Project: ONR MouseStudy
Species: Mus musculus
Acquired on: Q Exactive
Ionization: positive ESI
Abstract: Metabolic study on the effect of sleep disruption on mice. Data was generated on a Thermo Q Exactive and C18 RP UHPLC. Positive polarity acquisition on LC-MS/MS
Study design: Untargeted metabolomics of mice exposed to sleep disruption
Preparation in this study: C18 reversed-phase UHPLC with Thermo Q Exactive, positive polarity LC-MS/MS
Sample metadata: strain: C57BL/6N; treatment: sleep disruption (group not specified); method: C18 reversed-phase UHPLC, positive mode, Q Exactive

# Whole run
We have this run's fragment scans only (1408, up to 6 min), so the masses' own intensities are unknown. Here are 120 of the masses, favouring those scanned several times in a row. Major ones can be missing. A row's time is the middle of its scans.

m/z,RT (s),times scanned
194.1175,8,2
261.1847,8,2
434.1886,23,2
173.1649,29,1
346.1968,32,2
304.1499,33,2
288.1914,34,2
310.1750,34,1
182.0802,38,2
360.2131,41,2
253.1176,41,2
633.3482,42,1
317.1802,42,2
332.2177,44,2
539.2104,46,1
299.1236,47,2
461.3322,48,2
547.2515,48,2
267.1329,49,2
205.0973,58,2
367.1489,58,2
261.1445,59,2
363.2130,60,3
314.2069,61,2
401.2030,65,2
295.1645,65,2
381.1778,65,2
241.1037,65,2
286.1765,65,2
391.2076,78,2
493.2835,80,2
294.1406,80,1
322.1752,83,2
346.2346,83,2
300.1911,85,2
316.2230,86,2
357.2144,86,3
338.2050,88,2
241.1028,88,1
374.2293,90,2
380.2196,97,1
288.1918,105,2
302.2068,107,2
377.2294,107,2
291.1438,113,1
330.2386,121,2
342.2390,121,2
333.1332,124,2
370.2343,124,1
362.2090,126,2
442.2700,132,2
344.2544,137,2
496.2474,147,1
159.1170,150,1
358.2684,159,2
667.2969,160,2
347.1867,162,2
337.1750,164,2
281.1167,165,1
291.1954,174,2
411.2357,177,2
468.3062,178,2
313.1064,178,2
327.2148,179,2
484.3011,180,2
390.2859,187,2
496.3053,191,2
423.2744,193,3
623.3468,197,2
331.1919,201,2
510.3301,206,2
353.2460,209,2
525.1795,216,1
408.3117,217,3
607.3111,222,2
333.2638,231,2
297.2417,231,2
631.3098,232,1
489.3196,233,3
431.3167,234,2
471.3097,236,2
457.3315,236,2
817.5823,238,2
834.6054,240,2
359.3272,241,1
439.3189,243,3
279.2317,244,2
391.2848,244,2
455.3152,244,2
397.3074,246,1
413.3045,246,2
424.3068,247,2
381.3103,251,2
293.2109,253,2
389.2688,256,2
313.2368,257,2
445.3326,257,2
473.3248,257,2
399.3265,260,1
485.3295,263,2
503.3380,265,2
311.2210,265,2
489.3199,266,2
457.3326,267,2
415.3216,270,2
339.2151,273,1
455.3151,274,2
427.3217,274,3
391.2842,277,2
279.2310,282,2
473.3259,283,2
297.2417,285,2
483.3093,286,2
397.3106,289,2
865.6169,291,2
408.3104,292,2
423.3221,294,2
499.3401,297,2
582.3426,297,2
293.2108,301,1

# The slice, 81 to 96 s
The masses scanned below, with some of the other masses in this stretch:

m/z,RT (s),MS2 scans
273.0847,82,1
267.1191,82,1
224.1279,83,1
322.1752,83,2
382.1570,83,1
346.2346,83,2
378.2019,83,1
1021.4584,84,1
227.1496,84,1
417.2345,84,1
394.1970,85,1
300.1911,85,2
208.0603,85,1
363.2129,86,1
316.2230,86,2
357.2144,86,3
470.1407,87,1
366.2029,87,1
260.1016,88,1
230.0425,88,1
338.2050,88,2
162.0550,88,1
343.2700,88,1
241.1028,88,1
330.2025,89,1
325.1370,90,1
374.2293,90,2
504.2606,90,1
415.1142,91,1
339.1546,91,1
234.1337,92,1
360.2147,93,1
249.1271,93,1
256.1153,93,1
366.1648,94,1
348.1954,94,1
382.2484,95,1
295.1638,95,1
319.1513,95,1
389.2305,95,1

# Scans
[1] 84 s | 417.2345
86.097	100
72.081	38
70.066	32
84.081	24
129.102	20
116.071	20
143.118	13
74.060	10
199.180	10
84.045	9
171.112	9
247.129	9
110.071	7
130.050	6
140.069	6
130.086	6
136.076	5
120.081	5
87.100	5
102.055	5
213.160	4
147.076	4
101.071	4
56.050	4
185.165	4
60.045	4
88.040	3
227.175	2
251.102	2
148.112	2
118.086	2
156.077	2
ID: C18H33N4O7+; most likely C18H32N4O7 as [M+H]+. No structure assigned. Estimated probability 0.94. Likely class: Polypeptides.
Assigned peaks:
247.129 = C10H19N2O5+
213.160 = C11H21N2O2+
199.180 = C11H23N2O+
171.112 = C8H15N2O2+
147.076 = C5H11N2O3+
143.118 = C7H15N2O+
136.076 = C8H10NO+
130.086 = C6H12NO2+
130.050 = C5H8NO3+
129.102 = C6H13N2O+
120.081 = C8H10N+
116.071 = C5H10NO2+
110.071 = C5H8N3+
102.055 = C4H8NO2+
101.071 = C4H9N2O+
86.097 = C5H12N+
84.081 = C5H10N+
84.045 = C4H6NO+
74.060 = C3H8NO+
72.081 = C4H10N+
70.066 = C4H8N+
56.050 = C3H6N+

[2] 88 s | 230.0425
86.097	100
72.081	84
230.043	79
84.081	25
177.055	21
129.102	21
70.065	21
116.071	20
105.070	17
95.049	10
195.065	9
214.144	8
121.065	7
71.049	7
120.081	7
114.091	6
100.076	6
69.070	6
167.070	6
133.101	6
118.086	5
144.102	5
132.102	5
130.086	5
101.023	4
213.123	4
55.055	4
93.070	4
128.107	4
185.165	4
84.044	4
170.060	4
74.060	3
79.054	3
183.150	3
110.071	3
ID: Tentative composition C10H9NNaO4+. This ion alone may not settle the call. Much of the strong signal is not assigned to this ion.

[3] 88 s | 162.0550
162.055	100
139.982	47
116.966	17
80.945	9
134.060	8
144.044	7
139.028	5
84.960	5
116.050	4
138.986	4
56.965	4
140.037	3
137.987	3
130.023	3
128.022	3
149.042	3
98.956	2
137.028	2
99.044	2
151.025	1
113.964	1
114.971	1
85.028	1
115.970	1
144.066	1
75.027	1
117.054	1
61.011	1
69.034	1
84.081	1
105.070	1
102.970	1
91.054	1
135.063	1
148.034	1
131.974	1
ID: Composition C9H8NO2+; not identified further. Possibly formed in the source.

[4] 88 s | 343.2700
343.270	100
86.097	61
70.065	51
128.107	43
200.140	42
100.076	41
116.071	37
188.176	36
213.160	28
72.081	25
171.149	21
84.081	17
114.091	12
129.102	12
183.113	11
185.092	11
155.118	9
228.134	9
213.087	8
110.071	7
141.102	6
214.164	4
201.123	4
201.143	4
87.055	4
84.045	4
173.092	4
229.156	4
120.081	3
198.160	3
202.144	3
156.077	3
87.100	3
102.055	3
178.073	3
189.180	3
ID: C17H35N4O3+; most likely C17H34N4O3 as [M+H]+. No structure assigned. Estimated probability 0.78.
Assigned peaks:
343.270 = C17H35N4O3+ (precursor)
229.156 = C11H21N2O3+
228.134 = C10H18N3O3+
213.160 = C11H21N2O2+
201.123 = C9H17N2O3+
200.140 = C9H18N3O2+
198.160 = C10H20N3O+
188.176 = C9H22N3O+
185.092 = C8H13N2O3+
183.113 = C9H15N2O2+
173.092 = C7H13N2O3+
171.149 = C9H19N2O+
156.077 = C6H10N3O2+
155.118 = C8H15N2O+
141.102 = C7H13N2O+
129.102 = C6H13N2O+
128.107 = C7H14NO+
120.081 = C8H10N+
116.071 = C5H10NO2+
114.091 = C6H12NO+
110.071 = C5H8N3+
102.055 = C4H8NO2+
100.076 = C5H10NO+
87.055 = C3H7N2O+
86.097 = C5H12N+
84.081 = C5H10N+
84.045 = C4H6NO+
72.081 = C4H10N+
70.065 = C4H8N+

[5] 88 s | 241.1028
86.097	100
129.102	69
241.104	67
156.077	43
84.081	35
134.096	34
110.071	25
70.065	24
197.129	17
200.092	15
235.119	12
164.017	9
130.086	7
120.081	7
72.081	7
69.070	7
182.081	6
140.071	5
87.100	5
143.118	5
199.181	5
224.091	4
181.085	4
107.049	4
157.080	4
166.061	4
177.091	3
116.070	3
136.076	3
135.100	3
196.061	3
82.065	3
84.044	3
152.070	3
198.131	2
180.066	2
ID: Low-mass fragments fit 70.065 C4H8N+, 69.070 C5H9+. Often a marker: 70.065 (proline immonium); isomers are possible.

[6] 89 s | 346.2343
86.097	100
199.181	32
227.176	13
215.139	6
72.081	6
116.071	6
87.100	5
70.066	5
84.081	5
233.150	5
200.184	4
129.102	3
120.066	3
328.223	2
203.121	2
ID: Tentatively Leu-Leu-Thr, CC(C)CC(N)C(=O)NC(CC(C)C)C(=O)NC(C(=O)O)C(C)O or a related isomer (C16H31N3O5, [M+H]+). Estimated probability 0.51. Likely class: Polypeptides.
Assigned peaks:
233.150 = C10H21N2O4+
227.176 = C12H23N2O2+
215.139 = C10H19N2O3+
199.181 = C11H23N2O+
116.071 = C5H10NO2+
86.097 = C5H12N+
84.081 = C5H10N+
72.081 = C4H10N+
70.066 = C4H8N+

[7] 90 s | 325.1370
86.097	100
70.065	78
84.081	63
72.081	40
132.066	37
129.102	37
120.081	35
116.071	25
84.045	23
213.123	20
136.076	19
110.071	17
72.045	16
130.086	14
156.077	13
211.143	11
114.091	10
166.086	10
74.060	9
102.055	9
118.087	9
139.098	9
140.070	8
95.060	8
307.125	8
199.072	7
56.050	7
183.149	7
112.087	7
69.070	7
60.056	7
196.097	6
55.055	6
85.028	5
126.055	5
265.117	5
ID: Tentative composition C15H21N2O6+. This scan alone may not settle the call. Estimated probability 0.62.
Candidates for C15H20N2O6 [M+H]+, with the chance of each:
COC(=O)C(Cc1ccc(O)cc1)NC(=O)CCC(N)C(=O)O (in silico) (11%)
something else (89%)
Assigned peaks:
265.117 = C13H17N2O4+
213.123 = C10H17N2O3+
211.143 = C11H19N2O2+
199.072 = C8H11N2O4+
196.097 = C10H14NO3+
166.086 = C9H12NO2+
140.070 = C7H10NO2+
136.076 = C8H10NO+
132.066 = C5H10NO3+
130.086 = C6H12NO2+
129.102 = C6H13N2O+
126.055 = C6H8NO2+
120.081 = C8H10N+
118.087 = C5H12NO2+
116.071 = C5H10NO2+
114.091 = C6H12NO+
102.055 = C4H8NO2+
95.060 = C5H7N2+
86.097 = C5H12N+
85.028 = C4H5O2+
84.081 = C5H10N+
84.045 = C4H6NO+
74.060 = C3H8NO+
72.081 = C4H10N+
72.045 = C3H6NO+
70.065 = C4H8N+
69.070 = C5H9+
56.050 = C3H6N+
55.055 = C4H7+

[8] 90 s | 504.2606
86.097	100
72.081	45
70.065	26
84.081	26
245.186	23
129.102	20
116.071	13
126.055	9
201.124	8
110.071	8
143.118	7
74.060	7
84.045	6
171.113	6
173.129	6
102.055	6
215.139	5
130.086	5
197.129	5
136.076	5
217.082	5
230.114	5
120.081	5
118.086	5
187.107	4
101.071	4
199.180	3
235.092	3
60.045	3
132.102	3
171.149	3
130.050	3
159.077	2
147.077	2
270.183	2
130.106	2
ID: Low-mass fragments fit 116.071 C5H10NO2+, 110.071 C5H8N3+, 102.055 C4H8NO2+, 86.097 C5H12N+, 84.081 C5H10N+, 84.045 C4H6NO+, 74.060 C3H8NO+, 72.081 C4H10N+, 70.065 C4H8N+. Often a marker: 86.097 (leucine or isoleucine immonium), 84.081 (lysine or pipecolate immonium), 70.065 (proline immonium); isomers are possible.

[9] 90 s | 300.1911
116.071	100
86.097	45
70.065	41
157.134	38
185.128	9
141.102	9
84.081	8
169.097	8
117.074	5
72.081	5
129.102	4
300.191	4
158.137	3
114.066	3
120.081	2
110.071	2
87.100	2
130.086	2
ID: Tentatively Ala-Ile-Pro, CCC(C)C(NC(=O)C(C)N)C(=O)N1CCCC1C(=O)O or a related isomer (C14H25N3O4, [M+H]+). Estimated probability 0.50.
Assigned peaks:
300.191 = C14H26N3O4+ (precursor)
185.128 = C9H17N2O2+
169.097 = C8H13N2O2+
157.134 = C8H17N2O+
141.102 = C7H13N2O+
129.102 = C6H13N2O+
116.071 = C5H10NO2+
86.097 = C5H12N+
84.081 = C5H10N+
72.081 = C4H10N+
70.065 = C4H8N+

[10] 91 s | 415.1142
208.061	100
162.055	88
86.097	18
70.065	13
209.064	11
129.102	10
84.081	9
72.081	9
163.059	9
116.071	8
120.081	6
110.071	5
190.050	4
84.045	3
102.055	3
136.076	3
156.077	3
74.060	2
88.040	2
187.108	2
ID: Tentative composition C20H19N2O8+. Estimated probability 0.71.
Assigned peaks:
208.061 = C10H10NO4+
162.055 = C9H8NO2+
120.081 = C8H10N+
116.071 = C5H10NO2+
84.081 = C5H10N+
72.081 = C4H10N+
70.065 = C4H8N+

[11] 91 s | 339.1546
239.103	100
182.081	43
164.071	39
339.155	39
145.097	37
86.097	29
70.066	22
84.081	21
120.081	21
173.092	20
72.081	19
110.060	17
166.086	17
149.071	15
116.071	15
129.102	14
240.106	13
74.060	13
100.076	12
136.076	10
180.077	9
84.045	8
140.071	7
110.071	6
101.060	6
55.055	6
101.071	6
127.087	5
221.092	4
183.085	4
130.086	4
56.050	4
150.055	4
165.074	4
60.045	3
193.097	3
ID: Tentative composition C16H23N2O6+. This scan alone may not settle the call. Estimated probability 0.59.
Assigned peaks:
339.155 = C16H23N2O6+ (precursor)
239.103 = C11H15N2O4+
221.092 = C11H13N2O3+
182.081 = C9H12NO3+
173.092 = C7H13N2O3+
166.086 = C9H12NO2+
164.071 = C9H10NO2+
149.071 = C8H9N2O+
145.097 = C6H13N2O2+
140.071 = C7H10NO2+
136.076 = C8H10NO+
130.086 = C6H12NO2+
129.102 = C6H13N2O+
127.087 = C6H11N2O+
120.081 = C8H10N+
116.071 = C5H10NO2+
110.060 = C6H8NO+
101.071 = C4H9N2O+
101.060 = C5H9O2+
100.076 = C5H10NO+
86.097 = C5H12N+
84.081 = C5H10N+
84.045 = C4H6NO+
74.060 = C3H8NO+
72.081 = C4H10N+
70.066 = C4H8N+
55.055 = C4H7+

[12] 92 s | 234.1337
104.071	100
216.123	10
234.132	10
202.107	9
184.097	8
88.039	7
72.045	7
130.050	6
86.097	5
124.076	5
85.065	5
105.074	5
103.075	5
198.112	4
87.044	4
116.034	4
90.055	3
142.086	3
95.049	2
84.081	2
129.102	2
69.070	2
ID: [M+H]+ of C10H19NO5; best candidate, uncertain: Methyl pantothenate, COC(=O)CCNC(=O)C(O)C(C)(C)CO. Estimated probability 0.65. Likely class: Carboxylic acids and derivatives.
Candidates for C10H19NO5 [M+H]+, with the chance of each:
Methyl pantothenate, COC(=O)CCNC(=O)C(O)C(C)(C)CO (65%)
something else (35%)
Assigned peaks:
234.132 = C10H20NO5+ (precursor)
216.123 = C10H18NO4+
202.107 = C9H16NO4+
184.097 = C9H14NO3+
130.050 = C5H8NO3+
124.076 = C7H10NO+
104.071 = C4H10NO2+
103.075 = C5H11O2+
88.039 = C3H6NO2+
86.097 = C5H12N+
85.065 = C5H9O+
72.045 = C3H6NO+

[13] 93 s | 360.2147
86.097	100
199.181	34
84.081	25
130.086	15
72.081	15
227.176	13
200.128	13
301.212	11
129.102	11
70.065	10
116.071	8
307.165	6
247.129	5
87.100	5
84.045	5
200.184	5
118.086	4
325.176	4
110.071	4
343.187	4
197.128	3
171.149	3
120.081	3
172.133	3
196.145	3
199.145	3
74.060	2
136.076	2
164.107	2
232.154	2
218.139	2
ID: Tentatively Leu-Leu-Asp, CC(C)CC(N)C(=O)NC(CC(C)C)C(=O)NC(CC(=O)O)C(=O)O or a related isomer (C16H29N3O6, [M+H]+). Estimated probability 0.51.
Candidates for C16H29N3O6 [M+H]+, with the chance of each:
Leu-Leu-Asp, CC(C)CC(N)C(=O)NC(CC(C)C)C(=O)NC(CC(=O)O)C(=O)O (30%)
Leu-Ile-Asp, CCC(C)C(NC(=O)C(N)CC(C)C)C(=O)NC(CC(=O)O)C(=O)O (7%)
Ile-Leu-Asp, CCC(C)C(N)C(=O)NC(CC(C)C)C(=O)NC(CC(=O)O)C(=O)O (5%)
Ile-Ile-Asp, CCC(C)C(N)C(=O)NC(C(=O)NC(CC(=O)O)C(=O)O)C(C)CC (5%)
something else (53%)
Assigned peaks:
307.165 = C16H23N2O4+
301.212 = C15H29N2O4+
247.129 = C10H19N2O5+
227.176 = C12H23N2O2+
200.128 = C10H18NO3+
199.181 = C11H23N2O+
130.086 = C6H12NO2+
129.102 = C6H13N2O+
118.086 = C5H12NO2+
116.071 = C5H10NO2+
86.097 = C5H12N+
84.081 = C5H10N+
84.045 = C4H6NO+
72.081 = C4H10N+
70.065 = C4H8N+

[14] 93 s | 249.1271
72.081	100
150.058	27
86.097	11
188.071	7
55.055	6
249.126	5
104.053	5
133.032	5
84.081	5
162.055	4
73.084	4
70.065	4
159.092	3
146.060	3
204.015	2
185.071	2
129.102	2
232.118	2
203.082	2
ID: C10H21N2O3S+; most likely C10H20N2O3S as [M+H]+. No structure assigned. Estimated probability 0.99. Likely class: Carboxylic acids and derivatives.
Assigned peaks:
249.126 = C10H21N2O3S+ (precursor)
150.058 = C5H12NO2S+
133.032 = C5H9O2S+
104.053 = C4H10NS+
86.097 = C5H12N+
84.081 = C5H10N+
72.081 = C4H10N+
55.055 = C4H7+

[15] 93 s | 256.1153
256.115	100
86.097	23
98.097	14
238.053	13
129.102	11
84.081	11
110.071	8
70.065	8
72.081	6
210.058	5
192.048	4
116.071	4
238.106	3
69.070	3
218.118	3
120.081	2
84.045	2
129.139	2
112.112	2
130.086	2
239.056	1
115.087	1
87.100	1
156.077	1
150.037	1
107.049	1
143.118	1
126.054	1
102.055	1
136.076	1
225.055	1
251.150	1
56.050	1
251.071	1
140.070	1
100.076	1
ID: Elutes with scan 12, and the two masses fit one molecule, C10H19NO5, as [M+H]+ there and [M+Na]+ here. That would make the ion C10H19NNaO5+.
Candidates for C10H19NO5 [M+Na]+, with the chance of each:
Hopantenic acid, CC(C)(CO)C(O)C(=O)NCCCC(=O)O (45%)
something else (55%)
Assigned peaks:
256.115 = C10H19NNaO5+ (precursor)
238.106 = C10H17NNaO4+
140.070 = C7H10NO2+
136.076 = C8H10NO+
130.086 = C6H12NO2+
120.081 = C8H10N+
116.071 = C5H10NO2+
112.112 = C7H14N+
107.049 = C7H7O+
102.055 = C4H8NO2+
100.076 = C5H10NO+
98.097 = C6H12N+
86.097 = C5H12N+
84.081 = C5H10N+
84.045 = C4H6NO+
72.081 = C4H10N+
70.065 = C4H8N+
69.070 = C5H9+
56.050 = C3H6N+

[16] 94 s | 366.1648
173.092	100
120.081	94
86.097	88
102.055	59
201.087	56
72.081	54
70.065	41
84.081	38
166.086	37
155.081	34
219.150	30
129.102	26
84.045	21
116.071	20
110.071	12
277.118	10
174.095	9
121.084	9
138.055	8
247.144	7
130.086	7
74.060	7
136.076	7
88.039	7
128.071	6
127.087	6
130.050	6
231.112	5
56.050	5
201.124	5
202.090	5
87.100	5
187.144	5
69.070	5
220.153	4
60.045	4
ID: Tentatively Glu-Ala-Phe, CC(NC(=O)C(N)CCC(=O)O)C(=O)NC(Cc1ccccc1)C(=O)O or a related isomer (C17H23N3O6, [M+H]+). Estimated probability 0.52.
Candidates for C17H23N3O6 [M+H]+, with the chance of each:
Glu-Ala-Phe, CC(NC(=O)C(N)CCC(=O)O)C(=O)NC(Cc1ccccc1)C(=O)O (42%)
something else (58%)
Assigned peaks:
277.118 = C14H17N2O4+
247.144 = C14H19N2O2+
231.112 = C13H15N2O2+
219.150 = C13H19N2O+
201.124 = C9H17N2O3+
201.087 = C8H13N2O4+
187.144 = C9H19N2O2+
173.092 = C7H13N2O3+
166.086 = C9H12NO2+
155.081 = C7H11N2O2+
138.055 = C7H8NO2+
136.076 = C8H10NO+
130.086 = C6H12NO2+
130.050 = C5H8NO3+
129.102 = C6H13N2O+
128.071 = C6H10NO2+
127.087 = C6H11N2O+
120.081 = C8H10N+
116.071 = C5H10NO2+
110.071 = C5H8N3+
102.055 = C4H8NO2+
88.039 = C3H6NO2+
86.097 = C5H12N+
84.081 = C5H10N+
84.045 = C4H6NO+
74.060 = C3H8NO+
72.081 = C4H10N+
70.065 = C4H8N+
69.070 = C5H9+
60.045 = C2H6NO+
56.050 = C3H6N+

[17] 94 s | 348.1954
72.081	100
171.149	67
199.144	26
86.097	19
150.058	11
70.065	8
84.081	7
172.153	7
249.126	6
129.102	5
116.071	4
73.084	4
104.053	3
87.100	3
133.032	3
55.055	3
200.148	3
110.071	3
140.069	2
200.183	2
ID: Tentatively Val-Val-Met, CSCCC(NC(=O)C(NC(=O)C(N)C(C)C)C(C)C)C(=O)O or a related isomer (C15H29N3O4S, [M+H]+). Estimated probability 0.55.
Assigned peaks:
249.126 = C10H21N2O3S+
199.144 = C10H19N2O2+
171.149 = C9H19N2O+
150.058 = C5H12NO2S+
129.102 = C6H13N2O+
116.071 = C5H10NO2+
86.097 = C5H12N+
84.081 = C5H10N+
72.081 = C4H10N+
70.065 = C4H8N+

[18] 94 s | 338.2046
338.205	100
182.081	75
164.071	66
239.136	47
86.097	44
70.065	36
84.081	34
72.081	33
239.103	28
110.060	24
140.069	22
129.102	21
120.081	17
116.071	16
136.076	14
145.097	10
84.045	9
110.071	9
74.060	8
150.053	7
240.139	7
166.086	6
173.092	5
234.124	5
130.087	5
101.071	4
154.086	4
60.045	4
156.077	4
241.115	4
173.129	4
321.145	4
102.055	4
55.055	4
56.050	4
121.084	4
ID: C15H29N3NaO4+; most likely C15H29N3O4 as [M+Na]+. No structure assigned. Estimated probability 0.89.
Candidates for C15H29N3O4 [M+Na]+, with the chance of each:
CC(C)C(N)C(=O)NC(C(=O)NC(C(=O)O)C(C)C)C(C)C (23%)
something else (77%)
Assigned peaks:
338.205 = C15H29N3NaO4+ (precursor)
241.115 = C9H18N2NaO4+
239.136 = C10H20N2NaO3+
182.081 = C9H12NO3+
173.129 = C8H17N2O2+
173.092 = C7H13N2O3+
166.086 = C9H12NO2+
164.071 = C9H10NO2+
156.077 = C6H10N3O2+
154.086 = C8H12NO2+
150.053 = C6H9NNaO2+
145.097 = C6H13N2O2+
140.069 = C5H11NNaO2+
136.076 = C8H10NO+
130.087 = C6H12NO2+
129.102 = C6H13N2O+
120.081 = C8H10N+
116.071 = C5H10NO2+
110.071 = C5H8N3+
110.060 = C6H8NO+
102.055 = C4H8NO2+
101.071 = C4H9N2O+
86.097 = C5H12N+
84.081 = C5H10N+
84.045 = C4H6NO+
74.060 = C3H8NO+
72.081 = C4H10N+
70.065 = C4H8N+
60.045 = C2H6NO+
56.050 = C3H6N+
55.055 = C4H7+

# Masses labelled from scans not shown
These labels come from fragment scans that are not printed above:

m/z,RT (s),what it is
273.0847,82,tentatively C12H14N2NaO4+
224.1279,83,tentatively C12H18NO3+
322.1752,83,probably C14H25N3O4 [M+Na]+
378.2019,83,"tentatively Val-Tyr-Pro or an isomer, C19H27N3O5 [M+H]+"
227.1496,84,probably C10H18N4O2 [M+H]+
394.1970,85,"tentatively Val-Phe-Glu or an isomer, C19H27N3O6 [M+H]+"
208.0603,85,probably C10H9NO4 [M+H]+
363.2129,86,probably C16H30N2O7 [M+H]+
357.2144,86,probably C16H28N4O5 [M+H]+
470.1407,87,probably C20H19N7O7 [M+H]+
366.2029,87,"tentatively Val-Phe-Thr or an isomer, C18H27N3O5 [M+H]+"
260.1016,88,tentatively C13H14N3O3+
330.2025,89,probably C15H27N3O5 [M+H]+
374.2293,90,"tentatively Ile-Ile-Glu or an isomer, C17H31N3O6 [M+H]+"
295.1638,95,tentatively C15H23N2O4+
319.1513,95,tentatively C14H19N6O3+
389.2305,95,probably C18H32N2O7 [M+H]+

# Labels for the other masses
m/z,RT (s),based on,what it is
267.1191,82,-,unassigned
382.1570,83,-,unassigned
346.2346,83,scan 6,"tentatively Leu-Leu-Thr or an isomer, C16H31N3O5 [M+H]+"
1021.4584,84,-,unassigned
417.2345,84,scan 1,probably C18H32N4O7 [M+H]+
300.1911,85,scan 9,"tentatively Ala-Ile-Pro or an isomer, C14H25N3O4 [M+H]+"
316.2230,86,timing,probably [M+H]+ of the molecule that gives 338.2050 (C15H29N3O4)
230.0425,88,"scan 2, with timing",probably [M+Na]+ of the molecule that gives 208.0603 (C10H9NO4)
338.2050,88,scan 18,probably C15H29N3O4 [M+Na]+
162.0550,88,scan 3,probably C9H8NO2+
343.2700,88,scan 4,probably C17H34N4O3 [M+H]+
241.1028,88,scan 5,unassigned
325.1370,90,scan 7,tentatively C15H21N2O6+
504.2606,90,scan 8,unassigned
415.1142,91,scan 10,tentatively C20H19N2O8+
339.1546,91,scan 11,tentatively C16H23N2O6+
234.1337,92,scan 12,"tentatively Methyl pantothenate, C10H19NO5 [M+H]+"
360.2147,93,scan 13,"tentatively Leu-Leu-Asp or an isomer, C16H29N3O6 [M+H]+"
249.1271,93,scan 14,probably C10H20N2O3S [M+H]+
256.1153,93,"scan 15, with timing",probably [M+Na]+ of the molecule that gives 234.1337 (tentatively Methyl pantothenate)
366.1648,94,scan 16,"tentatively Glu-Ala-Phe or an isomer, C17H23N3O6 [M+H]+"
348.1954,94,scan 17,"tentatively Val-Val-Met or an isomer, C15H29N3O4S [M+H]+"
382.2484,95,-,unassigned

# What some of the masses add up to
- At 85 s, 2 masses probably come from one molecule, C10H9NO4: 208.0603 [M+H]+ and 230.0425 [M+Na]+.
- At 88 s, 2 masses probably come from one molecule, C15H29N3O4: 338.2050 [M+Na]+ and 316.2230 [M+H]+.
- At 92 s, 2 masses probably come from one molecule, tentatively Methyl pantothenate (C10H19NO5): 234.1337 [M+H]+ and 256.1153 [M+Na]+.